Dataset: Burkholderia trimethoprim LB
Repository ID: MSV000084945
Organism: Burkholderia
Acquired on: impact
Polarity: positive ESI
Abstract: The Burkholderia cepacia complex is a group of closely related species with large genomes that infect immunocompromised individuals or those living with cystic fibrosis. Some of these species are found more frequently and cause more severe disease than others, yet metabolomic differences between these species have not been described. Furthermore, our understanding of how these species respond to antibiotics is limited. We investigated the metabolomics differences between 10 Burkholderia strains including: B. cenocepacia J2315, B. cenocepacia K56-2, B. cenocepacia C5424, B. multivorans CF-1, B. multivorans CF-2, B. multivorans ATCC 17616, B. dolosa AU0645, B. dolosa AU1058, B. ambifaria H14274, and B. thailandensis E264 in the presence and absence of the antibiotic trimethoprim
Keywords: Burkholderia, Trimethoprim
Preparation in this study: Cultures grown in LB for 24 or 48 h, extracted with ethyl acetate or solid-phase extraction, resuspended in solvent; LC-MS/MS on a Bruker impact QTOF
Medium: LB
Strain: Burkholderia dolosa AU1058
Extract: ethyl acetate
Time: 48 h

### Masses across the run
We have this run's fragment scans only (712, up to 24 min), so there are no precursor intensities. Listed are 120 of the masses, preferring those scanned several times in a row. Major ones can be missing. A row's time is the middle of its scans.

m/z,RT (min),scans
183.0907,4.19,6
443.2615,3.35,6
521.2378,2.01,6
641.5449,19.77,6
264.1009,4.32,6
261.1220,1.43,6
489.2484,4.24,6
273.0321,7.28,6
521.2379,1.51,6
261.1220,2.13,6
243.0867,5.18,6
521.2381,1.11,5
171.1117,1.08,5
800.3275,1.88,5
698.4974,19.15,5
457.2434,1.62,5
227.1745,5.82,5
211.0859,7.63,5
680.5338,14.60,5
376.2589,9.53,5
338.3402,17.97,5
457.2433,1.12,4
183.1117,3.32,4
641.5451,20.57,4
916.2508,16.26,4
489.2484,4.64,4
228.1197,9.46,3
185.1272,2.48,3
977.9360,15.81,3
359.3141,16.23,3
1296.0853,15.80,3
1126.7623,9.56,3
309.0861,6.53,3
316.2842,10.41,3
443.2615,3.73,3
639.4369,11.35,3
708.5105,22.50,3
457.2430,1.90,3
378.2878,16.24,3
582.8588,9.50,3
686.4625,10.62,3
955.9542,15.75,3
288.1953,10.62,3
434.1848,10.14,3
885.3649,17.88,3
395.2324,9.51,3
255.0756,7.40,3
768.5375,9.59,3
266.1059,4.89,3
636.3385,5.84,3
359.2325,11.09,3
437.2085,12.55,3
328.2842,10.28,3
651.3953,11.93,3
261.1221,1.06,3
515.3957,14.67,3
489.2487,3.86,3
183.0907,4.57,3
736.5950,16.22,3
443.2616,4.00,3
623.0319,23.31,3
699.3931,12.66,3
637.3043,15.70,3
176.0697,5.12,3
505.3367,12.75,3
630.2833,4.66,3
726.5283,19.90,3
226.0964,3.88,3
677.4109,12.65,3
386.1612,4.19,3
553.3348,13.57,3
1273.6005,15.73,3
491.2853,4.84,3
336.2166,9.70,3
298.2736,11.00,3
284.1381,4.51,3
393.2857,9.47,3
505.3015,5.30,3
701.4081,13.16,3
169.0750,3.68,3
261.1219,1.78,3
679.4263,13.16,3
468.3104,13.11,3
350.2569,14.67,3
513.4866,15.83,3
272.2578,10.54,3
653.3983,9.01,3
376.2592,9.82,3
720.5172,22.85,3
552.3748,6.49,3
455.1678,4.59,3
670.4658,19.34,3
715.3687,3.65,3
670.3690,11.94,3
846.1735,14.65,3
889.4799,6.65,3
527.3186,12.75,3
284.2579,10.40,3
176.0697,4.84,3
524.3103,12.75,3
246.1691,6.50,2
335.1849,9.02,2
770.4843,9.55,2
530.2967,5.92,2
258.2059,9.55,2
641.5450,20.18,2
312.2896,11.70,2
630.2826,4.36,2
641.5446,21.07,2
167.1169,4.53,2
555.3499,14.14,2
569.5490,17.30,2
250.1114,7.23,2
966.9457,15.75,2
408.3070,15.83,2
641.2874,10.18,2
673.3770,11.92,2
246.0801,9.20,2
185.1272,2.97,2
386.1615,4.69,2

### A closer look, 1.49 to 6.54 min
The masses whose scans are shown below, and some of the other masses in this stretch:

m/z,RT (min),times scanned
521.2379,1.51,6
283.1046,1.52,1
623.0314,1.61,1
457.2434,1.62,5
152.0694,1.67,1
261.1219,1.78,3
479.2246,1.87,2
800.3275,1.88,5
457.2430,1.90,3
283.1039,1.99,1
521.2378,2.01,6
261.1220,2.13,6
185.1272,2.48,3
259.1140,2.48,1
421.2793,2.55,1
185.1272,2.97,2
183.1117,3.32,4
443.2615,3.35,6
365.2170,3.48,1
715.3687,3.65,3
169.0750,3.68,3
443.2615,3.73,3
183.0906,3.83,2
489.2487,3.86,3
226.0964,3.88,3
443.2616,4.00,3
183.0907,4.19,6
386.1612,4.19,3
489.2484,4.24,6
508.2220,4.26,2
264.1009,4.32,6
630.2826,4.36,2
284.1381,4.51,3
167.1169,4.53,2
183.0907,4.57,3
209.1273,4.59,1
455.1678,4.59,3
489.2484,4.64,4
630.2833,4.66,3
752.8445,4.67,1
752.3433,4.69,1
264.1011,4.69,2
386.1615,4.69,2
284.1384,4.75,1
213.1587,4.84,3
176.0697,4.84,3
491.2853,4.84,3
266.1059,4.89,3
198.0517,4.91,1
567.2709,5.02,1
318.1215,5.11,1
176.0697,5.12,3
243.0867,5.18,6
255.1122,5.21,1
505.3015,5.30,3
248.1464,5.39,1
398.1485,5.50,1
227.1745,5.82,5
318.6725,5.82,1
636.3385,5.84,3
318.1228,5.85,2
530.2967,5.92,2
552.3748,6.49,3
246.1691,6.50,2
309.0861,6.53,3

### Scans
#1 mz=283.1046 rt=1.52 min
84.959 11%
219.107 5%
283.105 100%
Ion formula C14H16N2NaO3+; adduct and structure open. This ion alone may not settle the call.

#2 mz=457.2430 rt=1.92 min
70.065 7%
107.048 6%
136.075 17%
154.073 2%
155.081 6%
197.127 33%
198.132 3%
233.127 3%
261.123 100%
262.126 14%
[M+H]+ of C24H32N4O5; a weak lead is Mabetailiamide, CC(C)C1NC(=O)C2CCCN2C(=O)C(Cc2ccc(O)cc2)NC(=O)C2CCCN2C1=O or something close to it. (p = 0.60). Likely class: Carboxylic acids and derivatives.
Assigned peaks:
261.123: C14H17N2O3+
197.127: C10H17N2O2+
155.081: C7H11N2O2+
136.075: C8H10NO+
107.048: C7H7O+
70.065: C4H8N+

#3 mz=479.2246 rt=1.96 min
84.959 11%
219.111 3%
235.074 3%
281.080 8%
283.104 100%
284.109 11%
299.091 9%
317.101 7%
Appears at about the same time as scan 2, and the two masses fit one molecule, C24H32N4O5, as [M+H]+ there and [M+Na]+ here. [M+Na]+ of C24H32N4O5; a weak lead is Mabetailiamide, CC(C)C1NC(=O)C2CCCN2C(=O)C(Cc2ccc(O)cc2)NC(=O)C2CCCN2C1=O or something close to it. (p = 0.54). Likely class: Carboxylic acids and derivatives. This ion alone may not settle the call.
Assigned peaks:
299.091: C17H15O5+
281.080: C17H13O4+

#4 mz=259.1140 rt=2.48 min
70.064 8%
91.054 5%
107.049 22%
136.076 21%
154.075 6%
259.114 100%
By mass alone: 91.054 C7H7+, 70.064 C4H8N+. Formula: undetermined. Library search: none.

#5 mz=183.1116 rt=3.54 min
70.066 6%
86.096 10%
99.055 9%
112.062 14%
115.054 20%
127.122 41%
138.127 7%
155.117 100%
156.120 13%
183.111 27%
Likely formula C9H14N2O2 ([M+H]+, ion C9H15N2O2+). (p = 0.79).
Possible structures for C9H14N2O2 [M+H]+ (probability):
0.25 Cyclo(dehydroala-Leu), C=C1NC(=O)C(CC(C)C)NC1=O
0.04 Brevibactin B, CC=C1NC(=O)C(C(C)C)NC1=O
0.71 other
Assigned peaks:
183.111: C9H15N2O2+ (precursor)
155.117: C8H15N2O+ loss of CO
127.122: C7H15N2+ loss of C2O2
99.055: C4H7N2O+ loss of C5H8O
86.096: C5H12N+ loss of C4H3NO2
70.066: C4H8N+

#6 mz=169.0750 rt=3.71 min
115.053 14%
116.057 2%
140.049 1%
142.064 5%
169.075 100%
Tentatively Norharman, c1ccc2c(c1)[nH]c1cnccc12 (C11H8N2, [M+H]+). (p = 0.53).
Possible structures for C11H8N2 [M+H]+ (probability):
0.53 Norharman, c1ccc2c(c1)[nH]c1cnccc12
0.04 5-Carboline, c1ccc2c(c1)[nH]c1ccncc12
0.43 other
Assigned peaks:
169.075: C11H9N2+ (precursor)
142.064: C10H8N+ loss of HCN
140.049: C10H6N+ loss of CH3N
115.053: C9H7+ loss of C2H2N2

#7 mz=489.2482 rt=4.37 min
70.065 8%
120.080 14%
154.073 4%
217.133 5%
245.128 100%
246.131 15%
Ion formula C28H33N4O4+; adduct and structure open. (p = 1.00). Likely class: Carboxylic acids and derivatives.
Assigned peaks:
245.128: C14H17N2O2+
217.133: C13H17N2O+
120.080: C8H10N+
70.065: C4H8N+

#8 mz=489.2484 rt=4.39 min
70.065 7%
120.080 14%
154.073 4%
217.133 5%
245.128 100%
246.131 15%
Ion formula C28H33N4O4+; adduct and structure open. (p = 1.00). Likely class: Carboxylic acids and derivatives.
Assigned peaks:
245.128: C14H17N2O2+
217.133: C13H17N2O+
120.080: C8H10N+
70.065: C4H8N+

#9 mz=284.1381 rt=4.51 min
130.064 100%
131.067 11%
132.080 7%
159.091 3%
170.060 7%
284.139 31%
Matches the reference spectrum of cyclo(L-Trp-L-Pro). Formula C16H17N3O2, ion [M+H]+, structure O=C1NC(Cc2c[nH]c3ccccc23)C(=O)N2CCCC12. Compound class: Organic acids and derivatives / Carboxylic acids and derivatives.
Assigned peaks:
284.139: C16H18N3O2+ (precursor)
170.060: C11H8NO+
159.091: C10H11N2+ tryptophan immonium
132.080: C9H10N+ (*Cc1c[nH]c2ccccc12)
130.064: C9H8N+ indolylmethyl (quinolinium)

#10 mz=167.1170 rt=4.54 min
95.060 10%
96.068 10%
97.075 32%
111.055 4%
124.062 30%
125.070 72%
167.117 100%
Likely formula C9H14N2O ([M+H]+, ion C9H15N2O+). (p = 1.00). Likely class: Diazines.
Possible structures for C9H14N2O [M+H]+ (probability):
0.42 3-Isobutyl-2-methoxypyrazine, COc1nccnc1CC(C)C
0.08 5-methyl-3-(2-methylpropyl)-1H-pyrazin-2-one, Cc1c[nH]c(=O)c(CC(C)C)n1
0.05 1-methyl-3-(2-methylpropyl)pyrazin-2-one, CC(C)Cc1nccn(C)c1=O
0.03 Cc1cnc(CC(C)C)c(=O)[nH]1 (in silico)
0.03 Cc1ncc(CC(C)C)nc1O (in silico)
0.39 other
Assigned peaks:
167.117: C9H15N2O+ (precursor)
125.070: C6H9N2O+ loss of C3H6
124.062: C6H8N2O+•
111.055: C5H7N2O+ loss of C4H8
97.075: C5H9N2+ loss of C4H6O
95.060: C5H7N2+ loss of C4H8O

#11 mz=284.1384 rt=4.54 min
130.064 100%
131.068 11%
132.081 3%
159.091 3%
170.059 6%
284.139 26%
C16H17N3O2, seen as [M+H]+. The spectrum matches cyclo(L-Trp-L-Pro), O=C1NC(Cc2c[nH]c3ccccc23)C(=O)N2CCCC12 (MSI level 2). Compound class: Organic acids and derivatives > Carboxylic acids and derivatives.
Assigned peaks:
284.139: C16H18N3O2+ (precursor)
170.059: C11H8NO+
159.091: C10H11N2+ tryptophan immonium
132.081: C9H10N+ (*Cc1c[nH]c2ccccc12)
130.064: C9H8N+ indolylmethyl (quinolinium)

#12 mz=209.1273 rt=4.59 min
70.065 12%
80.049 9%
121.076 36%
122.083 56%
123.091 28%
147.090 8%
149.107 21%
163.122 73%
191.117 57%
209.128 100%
Tentative composition C11H17N2O2+. This scan alone may not settle the call. (p = 0.77).
Assigned peaks:
209.128: C11H17N2O2+ (precursor)
191.117: C11H15N2O+ loss of H2O
163.122: C10H15N2+ loss of CH2O2
149.107: C9H13N2+ loss of C2H4O2
147.090: C9H11N2+ loss of C2H6O2
123.091: C7H11N2+ loss of C4H6O2
122.083: C7H10N2+•
121.076: C7H9N2+ loss of C4H8O2
80.049: C5H6N+
70.065: C4H8N+

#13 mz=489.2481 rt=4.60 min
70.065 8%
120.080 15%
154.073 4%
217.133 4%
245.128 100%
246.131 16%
Ion formula C28H33N4O4+; adduct and structure open. (p = 1.00). Likely class: Carboxylic acids and derivatives.
Assigned peaks:
245.128: C14H17N2O2+
217.133: C13H17N2O+
120.080: C8H10N+
70.065: C4H8N+

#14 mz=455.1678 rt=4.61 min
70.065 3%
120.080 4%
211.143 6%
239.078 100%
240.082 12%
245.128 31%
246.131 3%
Tentative composition C24H24N4NaO4+. (p = 0.58).
Assigned peaks:
239.078: C12H12N2NaO2+

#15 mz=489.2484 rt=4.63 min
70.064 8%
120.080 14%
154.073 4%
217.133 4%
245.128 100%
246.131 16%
Ion formula C28H33N4O4+; adduct and structure open. (p = 1.00). Likely class: Carboxylic acids and derivatives.
Assigned peaks:
245.128: C14H17N2O2+
217.133: C13H17N2O+
120.080: C8H10N+
70.064: C4H8N+

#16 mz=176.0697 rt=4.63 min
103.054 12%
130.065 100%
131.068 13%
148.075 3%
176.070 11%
Likely Indole-3-acetic acid, O=C(O)Cc1c[nH]c2ccccc12 (C10H9NO2, [M+H]+). (p = 0.71). Likely class: Indoles and derivatives.
Possible structures for C10H9NO2 [M+H]+ (probability):
0.71 Indole-3-acetic acid, O=C(O)Cc1c[nH]c2ccccc12
0.29 other
Assigned peaks:
176.070: C10H10NO2+ (precursor)
130.065: C9H8N+ indolylmethyl (quinolinium)
103.054: C8H7+ loss of C2H3NO2

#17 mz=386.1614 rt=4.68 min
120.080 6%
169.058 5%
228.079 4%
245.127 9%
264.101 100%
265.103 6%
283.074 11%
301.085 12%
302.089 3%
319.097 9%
By mass alone: 120.080 C8H10N+. Formula: undetermined. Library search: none.

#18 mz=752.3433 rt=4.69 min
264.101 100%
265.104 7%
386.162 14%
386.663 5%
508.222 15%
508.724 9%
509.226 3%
Tentative composition C35H51N7NaO8S+. This ion alone may not settle the call. (p = 0.60)

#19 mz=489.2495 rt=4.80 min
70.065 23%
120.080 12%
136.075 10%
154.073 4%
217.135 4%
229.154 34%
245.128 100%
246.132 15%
Ion formula C28H33N4O4+; adduct and structure open. (p = 1.00). Likely class: Carboxylic acids and derivatives.
Assigned peaks:
245.128: C14H17N2O2+
229.154: C11H21N2O3+
136.075: C8H10NO+
120.080: C8H10N+
70.065: C4H8N+

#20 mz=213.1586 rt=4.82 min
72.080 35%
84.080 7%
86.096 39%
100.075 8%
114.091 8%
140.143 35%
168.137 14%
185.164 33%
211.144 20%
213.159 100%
Ion formula C11H21N2O2+; adduct and structure open. (p = 0.92). Likely class: Carboxylic acids and derivatives.
Assigned peaks:
213.159: C11H21N2O2+ (precursor)
185.164: C10H21N2O+ loss of CO
168.137: C10H18NO+ loss of CH3NO
140.143: C9H18N+ loss of C2H3NO2
114.091: C6H12NO+ loss of C5H9NO
100.075: C5H10NO+
86.096: C5H12N+
84.080: C5H10N+
72.080: C4H10N+

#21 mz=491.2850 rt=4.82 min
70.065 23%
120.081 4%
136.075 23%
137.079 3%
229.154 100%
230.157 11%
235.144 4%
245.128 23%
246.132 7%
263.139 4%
Ion formula C25H39N4O6+; adduct and structure open. (p = 0.91).
Assigned peaks:
245.128: C14H17N2O2+
229.154: C11H21N2O3+
136.075: C8H10NO+
70.065: C4H8N+

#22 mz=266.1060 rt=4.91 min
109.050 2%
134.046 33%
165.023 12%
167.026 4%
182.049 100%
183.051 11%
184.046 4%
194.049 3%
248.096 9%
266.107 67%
Likely CSc1nc(NCC=C(C)CO)c2[nH]cnc2n1 (C11H15N5OS, [M+H]+). (p = 0.73). Likely class: Imidazopyrimidines.
Possible structures for C11H15N5OS [M+H]+ (probability):
0.73 CSc1nc(NCC=C(C)CO)c2[nH]cnc2n1
0.27 other
Assigned peaks:
266.107: C11H16N5OS+ (precursor)
248.096: C11H14N5S+ loss of H2O
182.049: C6H8N5S+ (*Nc1nc(SC)nc2nc[nH]c12)
165.023: C6H5N4S+ (*c1nc(SC)nc2nc[nH]c12)
134.046: C5H4N5+

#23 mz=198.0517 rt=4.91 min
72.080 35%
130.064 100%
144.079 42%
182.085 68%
This mass peaks at the same time as that of scan 16, and the two masses fit one molecule, C10H9NO2, as [M+H]+ there and [M+Na]+ here. So this ion is probably C10H9NNaO2+.

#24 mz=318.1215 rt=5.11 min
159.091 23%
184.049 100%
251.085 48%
Tentative composition C19H16N3O2+. This scan alone may not settle the call. (p = 0.72).
Assigned peaks:
184.049: C10H6N3O+
159.091: C10H11N2+

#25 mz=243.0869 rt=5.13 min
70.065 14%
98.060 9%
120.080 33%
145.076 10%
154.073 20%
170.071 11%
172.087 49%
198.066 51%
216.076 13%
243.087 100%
[M+H]+ of C12H10N4O2. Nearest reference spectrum lumichrome, c1(=O)[nH]c(=O)[nH]c2nc3cc(C)c(C)cc3nc12; the fit is partial, so an isomer is as likely. (Pteridines and derivatives).
Assigned peaks:
243.087: C12H11N4O2+ (precursor)
216.076: C11H10N3O2+ loss of HCN
198.066: C11H8N3O+ loss of CH3NO
172.087: C10H10N3+ loss of C2HNO2
170.071: C10H8N3+ loss of C2H3NO2
145.076: C9H9N2+ loss of C3H2N2O2

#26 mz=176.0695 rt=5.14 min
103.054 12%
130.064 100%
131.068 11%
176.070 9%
Likely Indole-3-acetic acid, O=C(O)Cc1c[nH]c2ccccc12 (C10H9NO2, [M+H]+). (p = 0.71). Likely class: Indoles and derivatives.
Possible structures for C10H9NO2 [M+H]+ (probability):
0.71 Indole-3-acetic acid, O=C(O)Cc1c[nH]c2ccccc12
0.29 other
Assigned peaks:
176.070: C10H10NO2+ (precursor)
130.064: C9H8N+ indolylmethyl (quinolinium)
103.054: C8H7+ loss of C2H3NO2

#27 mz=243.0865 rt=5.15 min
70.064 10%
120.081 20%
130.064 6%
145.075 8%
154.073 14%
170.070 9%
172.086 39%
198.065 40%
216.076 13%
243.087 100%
[M+H]+ of C12H10N4O2. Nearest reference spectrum lumichrome, Cc1cc2nc3[nH]c(=O)[nH]c(=O)c3nc2cc1C; the fit is partial, so an isomer is as likely. Class: Pteridines and derivatives.
Assigned peaks:
243.087: C12H11N4O2+ (precursor)
216.076: C11H10N3O2+ loss of HCN
198.065: C11H8N3O+ loss of CH3NO
172.086: C10H10N3+ loss of C2HNO2
170.070: C10H8N3+ loss of C2H3NO2
145.075: C9H9N2+ loss of C3H2N2O2
130.064: C9H8N+

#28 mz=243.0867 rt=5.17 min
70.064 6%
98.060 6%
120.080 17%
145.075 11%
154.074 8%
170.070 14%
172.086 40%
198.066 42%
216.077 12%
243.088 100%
Formula C12H10N4O2, ion [M+H]+. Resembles lumichrome (Cc1cc2nc3[nH]c(=O)[nH]c(=O)c3nc2cc1C) but not peak for peak; possibly an isomer. Compound class: Organoheterocyclic compounds / Pteridines and derivatives.
Assigned peaks:
243.088: C12H11N4O2+ (precursor)
216.077: C11H10N3O2+ loss of HCN
198.066: C11H8N3O+ loss of CH3NO
172.086: C10H10N3+ loss of C2HNO2
170.070: C10H8N3+ loss of C2H3NO2
145.075: C9H9N2+ loss of C3H2N2O2

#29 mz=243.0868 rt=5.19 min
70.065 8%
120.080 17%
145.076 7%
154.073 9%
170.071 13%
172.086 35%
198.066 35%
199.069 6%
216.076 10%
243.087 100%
Level 3: C12H10N4O2 | [M+H]+ | lumichrome or isomer | Cc1cc2nc3[nH]c(=O)[nH]c(=O)c3nc2cc1C. Class: Organoheterocyclic compounds / Pteridines and derivatives.
Assigned peaks:
243.087: C12H11N4O2+ (precursor)
216.076: C11H10N3O2+ loss of HCN
198.066: C11H8N3O+ loss of CH3NO
172.086: C10H10N3+ loss of C2HNO2
170.071: C10H8N3+ loss of C2H3NO2
145.076: C9H9N2+ loss of C3H2N2O2

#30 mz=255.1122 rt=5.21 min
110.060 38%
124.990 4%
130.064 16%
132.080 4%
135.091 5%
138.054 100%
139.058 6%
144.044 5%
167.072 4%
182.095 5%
Likely formula C15H14N2O2 ([M+H]+, ion C15H15N2O2+). (p = 0.95). Likely class: Indoles and derivatives.
Possible structures for C15H14N2O2 [M+H]+ (probability):
0.09 O=C1NCCC=C1CC(=O)c1c[nH]c2ccccc12
0.04 Cn1cc(O)c(=O)cc1Cn1cc2ccccc2c1 (in silico)
0.87 other
Assigned peaks:
182.095: C13H12N+ loss of C2H3NO2
144.044: C9H6NO+
138.054: C7H8NO2+
135.091: C8H11N2+
130.064: C9H8N+
110.060: C6H8NO+

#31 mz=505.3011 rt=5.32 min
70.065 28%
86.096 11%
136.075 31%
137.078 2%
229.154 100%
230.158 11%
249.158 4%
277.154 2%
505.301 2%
[M+H]+ of C26H40N4O6; a weak lead is CCC(C)C(NC(=O)C1CCCN1C(=O)C(NC(=O)C(N)Cc1ccc(O)cc1)C(C)CC)C(=O)O or something close to it. (p = 0.53).
Assigned peaks:
505.301: C26H41N4O6+ (precursor)
249.158: C14H21N2O2+
229.154: C11H21N2O3+
136.075: C8H10NO+
86.096: C5H12N+
70.065: C4H8N+

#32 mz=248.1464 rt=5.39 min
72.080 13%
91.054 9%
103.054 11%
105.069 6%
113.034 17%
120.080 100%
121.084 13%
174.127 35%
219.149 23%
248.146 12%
Candidate ion formulas, none certain: C15H22NS+ 0.72. If right, neutral C15H21NS, [M+H]+. Assuming C15H22NS+: assigned product ions: 174.127 C12H16N+, 120.080 C8H10N+, 105.069 C8H9+, 103.054 C8H7+, 91.054 C7H7+, 72.080 C4H10N+. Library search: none.

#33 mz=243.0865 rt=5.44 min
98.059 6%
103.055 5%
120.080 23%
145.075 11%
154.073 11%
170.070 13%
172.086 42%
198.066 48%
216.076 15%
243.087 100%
C12H10N4O2, [M+H]+: lumichrome or an isomer (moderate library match). c12cc(C)c(C)cc1nc1c(=O)[nH]c(=O)[nH]c1n2. Compound class: Organoheterocyclic compounds / Pteridines and derivatives.
Assigned peaks:
243.087: C12H11N4O2+ (precursor)
216.076: C11H10N3O2+ loss of HCN
198.066: C11H8N3O+ loss of CH3NO
172.086: C10H10N3+ loss of C2HNO2
170.070: C10H8N3+ loss of C2H3NO2
145.075: C9H9N2+ loss of C3H2N2O2

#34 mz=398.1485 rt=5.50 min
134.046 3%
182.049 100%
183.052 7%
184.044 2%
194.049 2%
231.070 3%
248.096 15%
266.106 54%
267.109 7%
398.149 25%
Tentatively 2-Methylthioribosyl-trans-zeatin, CSc1nc(NCC=C(C)CO)c2ncn(C3OC(CO)C(O)C3O)c2n1 (C16H23N5O5S, [M+H]+). (p = 0.69).
Possible structures for C16H23N5O5S [M+H]+ (probability):
0.69 2-Methylthioribosyl-trans-zeatin, CSc1nc(NCC=C(C)CO)c2ncn(C3OC(CO)C(O)C3O)c2n1
0.31 other
Assigned peaks:
398.149: C16H24N5O5S+ (precursor)
266.106: C11H16N5OS+
182.049: C6H8N5S+

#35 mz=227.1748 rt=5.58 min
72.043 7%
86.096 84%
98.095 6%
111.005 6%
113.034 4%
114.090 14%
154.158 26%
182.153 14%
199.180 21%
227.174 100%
Ion formula C12H23N2O2+; adduct and structure open. (p = 1.00). Likely class: Carboxylic acids and derivatives.
Assigned peaks:
227.174: C12H23N2O2+ (precursor)
199.180: C11H23N2O+ loss of CO
182.153: C11H20NO+ loss of CH3NO
154.158: C10H20N+ loss of C2H3NO2
114.090: C6H12NO+
113.034: C4H5N2O2+
98.095: C6H12N+
86.096: C5H12N+
72.043: C3H6NO+

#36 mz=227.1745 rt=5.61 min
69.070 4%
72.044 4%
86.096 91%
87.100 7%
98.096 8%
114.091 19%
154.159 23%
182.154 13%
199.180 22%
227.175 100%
Ion formula C12H23N2O2+; adduct and structure open. (p = 1.00). Likely class: Carboxylic acids and derivatives.
Assigned peaks:
227.175: C12H23N2O2+ (precursor)
199.180: C11H23N2O+ loss of CO
182.154: C11H20NO+ loss of CH3NO
154.159: C10H20N+ loss of C2H3NO2
114.091: C6H12NO+
98.096: C6H12N+
86.096: C5H12N+
72.044: C3H6NO+
69.070: C5H9+

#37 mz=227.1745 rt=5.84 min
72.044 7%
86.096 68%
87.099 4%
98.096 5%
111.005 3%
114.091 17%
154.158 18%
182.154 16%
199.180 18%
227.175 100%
Ion formula C12H23N2O2+; adduct and structure open. (p = 1.00). Likely class: Carboxylic acids and derivatives.
Assigned peaks:
227.175: C12H23N2O2+ (precursor)
199.180: C11H23N2O+ loss of CO
182.154: C11H20NO+ loss of CH3NO
154.158: C10H20N+ loss of C2H3NO2
114.091: C6H12NO+
98.096: C6H12N+
86.096: C5H12N+
72.044: C3H6NO+

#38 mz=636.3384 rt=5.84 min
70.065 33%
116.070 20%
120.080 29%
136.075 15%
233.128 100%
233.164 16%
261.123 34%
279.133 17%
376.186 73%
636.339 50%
Likely formula C34H45N5O7 ([M+H]+, ion C34H46N5O7+). (p = 0.97).
Possible structures for C34H45N5O7 [M+H]+ (probability):
0.07 CCC(C)C(NC(=O)C(N)Cc1ccccc1)C(=O)N1CCCC1C(=O)NC(Cc1ccc(O)cc1)C(=O)N1CCCC1C(=O)O (in silico)
0.03 CC(C)CC(NC(=O)C(N)Cc1ccccc1)C(=O)N1CCCC1C(=O)NC(Cc1ccc(O)cc1)C(=O)N1CCCC1C(=O)O (in silico)
0.90 other
Assigned peaks:
636.339: C34H46N5O7+ (precursor)
376.186: C19H26N3O5+
279.133: C14H19N2O4+
261.123: C14H17N2O3+
233.164: C14H21N2O+
233.128: C13H17N2O2+
136.075: C8H10NO+
120.080: C8H10N+
116.070: C5H10NO2+
70.065: C4H8N+

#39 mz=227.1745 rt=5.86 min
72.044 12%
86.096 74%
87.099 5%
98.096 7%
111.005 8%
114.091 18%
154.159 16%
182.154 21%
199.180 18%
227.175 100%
Ion formula C12H23N2O2+; adduct and structure open. (p = 1.00). Likely class: Carboxylic acids and derivatives.
Assigned peaks:
227.175: C12H23N2O2+ (precursor)
199.180: C11H23N2O+ loss of CO
182.154: C11H20NO+ loss of CH3NO
154.159: C10H20N+ loss of C2H3NO2
114.091: C6H12NO+
98.096: C6H12N+
86.096: C5H12N+
72.044: C3H6NO+

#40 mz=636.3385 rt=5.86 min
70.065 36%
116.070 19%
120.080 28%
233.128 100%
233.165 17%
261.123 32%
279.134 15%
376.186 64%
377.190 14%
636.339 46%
Likely formula C34H45N5O7 ([M+H]+, ion C34H46N5O7+). (p = 0.98).
Possible structures for C34H45N5O7 [M+H]+ (probability):
0.07 CCC(C)C(NC(=O)C(N)Cc1ccccc1)C(=O)N1CCCC1C(=O)NC(Cc1ccc(O)cc1)C(=O)N1CCCC1C(=O)O (in silico)
0.03 CC(C)CC(NC(=O)C(N)Cc1ccccc1)C(=O)N1CCCC1C(=O)NC(Cc1ccc(O)cc1)C(=O)N1CCCC1C(=O)O (in silico)
0.90 other
Assigned peaks:
636.339: C34H46N5O7+ (precursor)
376.186: C19H26N3O5+
279.134: C14H19N2O4+
261.123: C14H17N2O3+
233.165: C14H21N2O+
233.128: C13H17N2O2+
120.080: C8H10N+
116.070: C5H10NO2+
70.065: C4H8N+

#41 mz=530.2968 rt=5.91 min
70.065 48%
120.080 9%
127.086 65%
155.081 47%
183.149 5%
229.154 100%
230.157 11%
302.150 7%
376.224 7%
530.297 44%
Likely formula C27H39N5O6 ([M+H]+, ion C27H40N5O6+). (p = 1.00). Likely class: Polypeptides.
Possible structures for C27H39N5O6 [M+H]+ (probability):
0.49 CCC(C)C(NC(=O)C1CCCN1C(=O)C(Cc1ccccc1)NC(=O)C1CCCN1C(=O)CN)C(=O)O
0.21 CC(C)CC(NC(=O)C1CCCN1C(=O)C(Cc1ccccc1)NC(=O)C1CCCN1C(=O)CN)C(=O)O
0.30 other
Assigned peaks:
530.297: C27H40N5O6+ (precursor)
229.154: C11H21N2O3+
183.149: C10H19N2O+
155.081: C7H11N2O2+
127.086: C6H11N2O+
120.080: C8H10N+
70.065: C4H8N+

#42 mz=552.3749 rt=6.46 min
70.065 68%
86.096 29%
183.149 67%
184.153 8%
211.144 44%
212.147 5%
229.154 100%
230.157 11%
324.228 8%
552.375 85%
Likely formula C28H49N5O6 ([M+H]+, ion C28H50N5O6+). (p = 0.93). Likely class: Carboxylic acids and derivatives.
Possible structures for C28H49N5O6 [M+H]+ (probability):
0.23 CC(C)CC(N)C(=O)N1CCCC1C(=O)NC(CC(C)C)C(=O)N1CCCC1C(=O)NC(CC(C)C)C(=O)O
0.08 CCC(C)C(N)C(=O)N1CCCC1C(=O)NC(C(=O)N1CCCC1C(=O)NC(C(=O)O)C(C)CC)C(C)CC (in silico)
0.69 other
Assigned peaks:
552.375: C28H50N5O6+ (precursor)
324.228: C17H30N3O3+
229.154: C11H21N2O3+
211.144: C11H19N2O2+
183.149: C10H19N2O+
86.096: C5H12N+
70.065: C4H8N+

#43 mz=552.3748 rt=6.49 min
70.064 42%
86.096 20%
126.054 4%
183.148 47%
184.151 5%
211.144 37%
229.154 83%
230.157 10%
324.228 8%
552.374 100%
Likely formula C28H49N5O6 ([M+H]+, ion C28H50N5O6+). (p = 0.97). Likely class: Carboxylic acids and derivatives.
Possible structures for C28H49N5O6 [M+H]+ (probability):
0.20 CC(C)CC(N)C(=O)N1CCCC1C(=O)NC(CC(C)C)C(=O)N1CCCC1C(=O)NC(CC(C)C)C(=O)O
0.10 CCC(C)C(N)C(=O)N1CCCC1C(=O)NC(C(=O)N1CCCC1C(=O)NC(C(=O)O)C(C)CC)C(C)CC (in silico)
0.70 other
Assigned peaks:
552.374: C28H50N5O6+ (precursor)
324.228: C17H30N3O3+
229.154: C11H21N2O3+
211.144: C11H19N2O2+
183.148: C10H19N2O+
126.054: C6H8NO2+
86.096: C5H12N+
70.064: C4H8N+

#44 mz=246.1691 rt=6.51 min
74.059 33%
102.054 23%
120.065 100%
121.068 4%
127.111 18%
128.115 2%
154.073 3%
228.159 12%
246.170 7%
Ion formula C12H24NO4+; adduct and structure open. (p = 1.00). Likely class: Carboxylic acids and derivatives.
Assigned peaks:
246.170: C12H24NO4+ (precursor)
228.159: C12H22NO3+ loss of H2O
127.111: C8H15O+
120.065: C4H10NO3+
102.054: C4H8NO2+
74.059: C3H8NO+

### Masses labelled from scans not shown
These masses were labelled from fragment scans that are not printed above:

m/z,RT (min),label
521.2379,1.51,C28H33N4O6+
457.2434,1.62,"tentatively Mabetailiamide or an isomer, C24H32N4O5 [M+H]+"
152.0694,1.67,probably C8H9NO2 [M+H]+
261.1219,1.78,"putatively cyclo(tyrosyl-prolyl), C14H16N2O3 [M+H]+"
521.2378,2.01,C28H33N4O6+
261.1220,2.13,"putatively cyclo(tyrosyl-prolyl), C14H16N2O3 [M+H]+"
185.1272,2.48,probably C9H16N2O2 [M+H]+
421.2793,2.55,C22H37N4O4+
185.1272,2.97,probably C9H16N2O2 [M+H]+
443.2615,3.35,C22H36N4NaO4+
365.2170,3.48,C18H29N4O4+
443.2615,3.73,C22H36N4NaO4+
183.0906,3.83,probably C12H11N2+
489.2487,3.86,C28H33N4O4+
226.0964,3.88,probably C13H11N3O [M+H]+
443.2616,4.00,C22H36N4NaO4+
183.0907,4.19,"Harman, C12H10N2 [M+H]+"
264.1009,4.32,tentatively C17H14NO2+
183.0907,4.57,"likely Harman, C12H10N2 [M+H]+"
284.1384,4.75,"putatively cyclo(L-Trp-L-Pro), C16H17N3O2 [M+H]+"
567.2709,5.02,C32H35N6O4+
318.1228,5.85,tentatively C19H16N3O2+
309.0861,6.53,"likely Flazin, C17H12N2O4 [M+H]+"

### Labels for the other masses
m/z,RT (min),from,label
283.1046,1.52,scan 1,probably C14H16N2NaO3+
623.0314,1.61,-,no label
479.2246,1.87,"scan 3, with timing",probably [M+Na]+ of the molecule that gives 457.2430 (tentatively Mabetailiamide or an isomer)
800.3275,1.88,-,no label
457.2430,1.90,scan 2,"tentatively Mabetailiamide or an isomer, C24H32N4O5 [M+H]+"
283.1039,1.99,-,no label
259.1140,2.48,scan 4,no label
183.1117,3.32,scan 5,probably C9H14N2O2 [M+H]+
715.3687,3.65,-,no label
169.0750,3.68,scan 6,"tentatively Norharman, C11H8N2 [M+H]+"
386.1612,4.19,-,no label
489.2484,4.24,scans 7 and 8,C28H33N4O4+
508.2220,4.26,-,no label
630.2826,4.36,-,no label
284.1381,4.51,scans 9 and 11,"putatively cyclo(L-Trp-L-Pro), C16H17N3O2 [M+H]+"
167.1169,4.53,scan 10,probably C9H14N2O [M+H]+
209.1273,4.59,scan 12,tentatively C11H17N2O2+
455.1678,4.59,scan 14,tentatively C24H24N4NaO4+
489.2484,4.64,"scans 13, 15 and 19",C28H33N4O4+
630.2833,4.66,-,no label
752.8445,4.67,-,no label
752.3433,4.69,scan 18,tentatively C35H51N7NaO8S+
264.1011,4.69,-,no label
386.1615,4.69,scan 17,no label
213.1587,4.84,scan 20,C11H21N2O2+
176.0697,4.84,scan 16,"likely Indole-3-acetic acid, C10H9NO2 [M+H]+"
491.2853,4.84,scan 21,C25H39N4O6+
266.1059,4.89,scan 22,"likely CSc1nc(NCC=C(C)CO)c2[nH]cnc2n1, C11H15N5OS [M+H]+"
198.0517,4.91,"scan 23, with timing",probably [M+Na]+ of the molecule that gives 176.0697 (likely Indole-3-acetic acid)
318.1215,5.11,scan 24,tentatively C19H16N3O2+
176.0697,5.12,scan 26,"likely Indole-3-acetic acid, C10H9NO2 [M+H]+"
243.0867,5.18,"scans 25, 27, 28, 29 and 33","tentatively lumichrome or an isomer, C12H10N4O2 [M+H]+"
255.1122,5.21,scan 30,probably C15H14N2O2 [M+H]+
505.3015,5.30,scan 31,"tentatively CCC(C)C(NC(=O)C1CCCN1C(=O)C(NC(=O)C(N)Cc1ccc(O)cc1)C(C)CC)C(=O)O or an isomer, C26H40N4O6 [M+H]+"
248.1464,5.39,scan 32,no label
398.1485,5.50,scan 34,"tentatively 2-Methylthioribosyl-trans-zeatin, C16H23N5O5S [M+H]+"
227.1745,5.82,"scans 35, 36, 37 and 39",C12H23N2O2+
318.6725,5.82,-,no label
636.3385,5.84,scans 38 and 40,probably C34H45N5O7 [M+H]+
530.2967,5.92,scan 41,probably C27H39N5O6 [M+H]+
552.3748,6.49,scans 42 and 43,probably C28H49N5O6 [M+H]+
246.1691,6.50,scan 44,C12H24NO4+

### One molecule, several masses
- At 1.90 min, 2 masses probably come from one molecule, tentatively Mabetailiamide or an isomer (C24H32N4O5): 457.2430 [M+H]+ and 479.2246 [M+Na]+.
- At 4.84 min, 2 masses probably come from one molecule, likely Indole-3-acetic acid (C10H9NO2): 176.0697 [M+H]+ and 198.0517 [M+Na]+.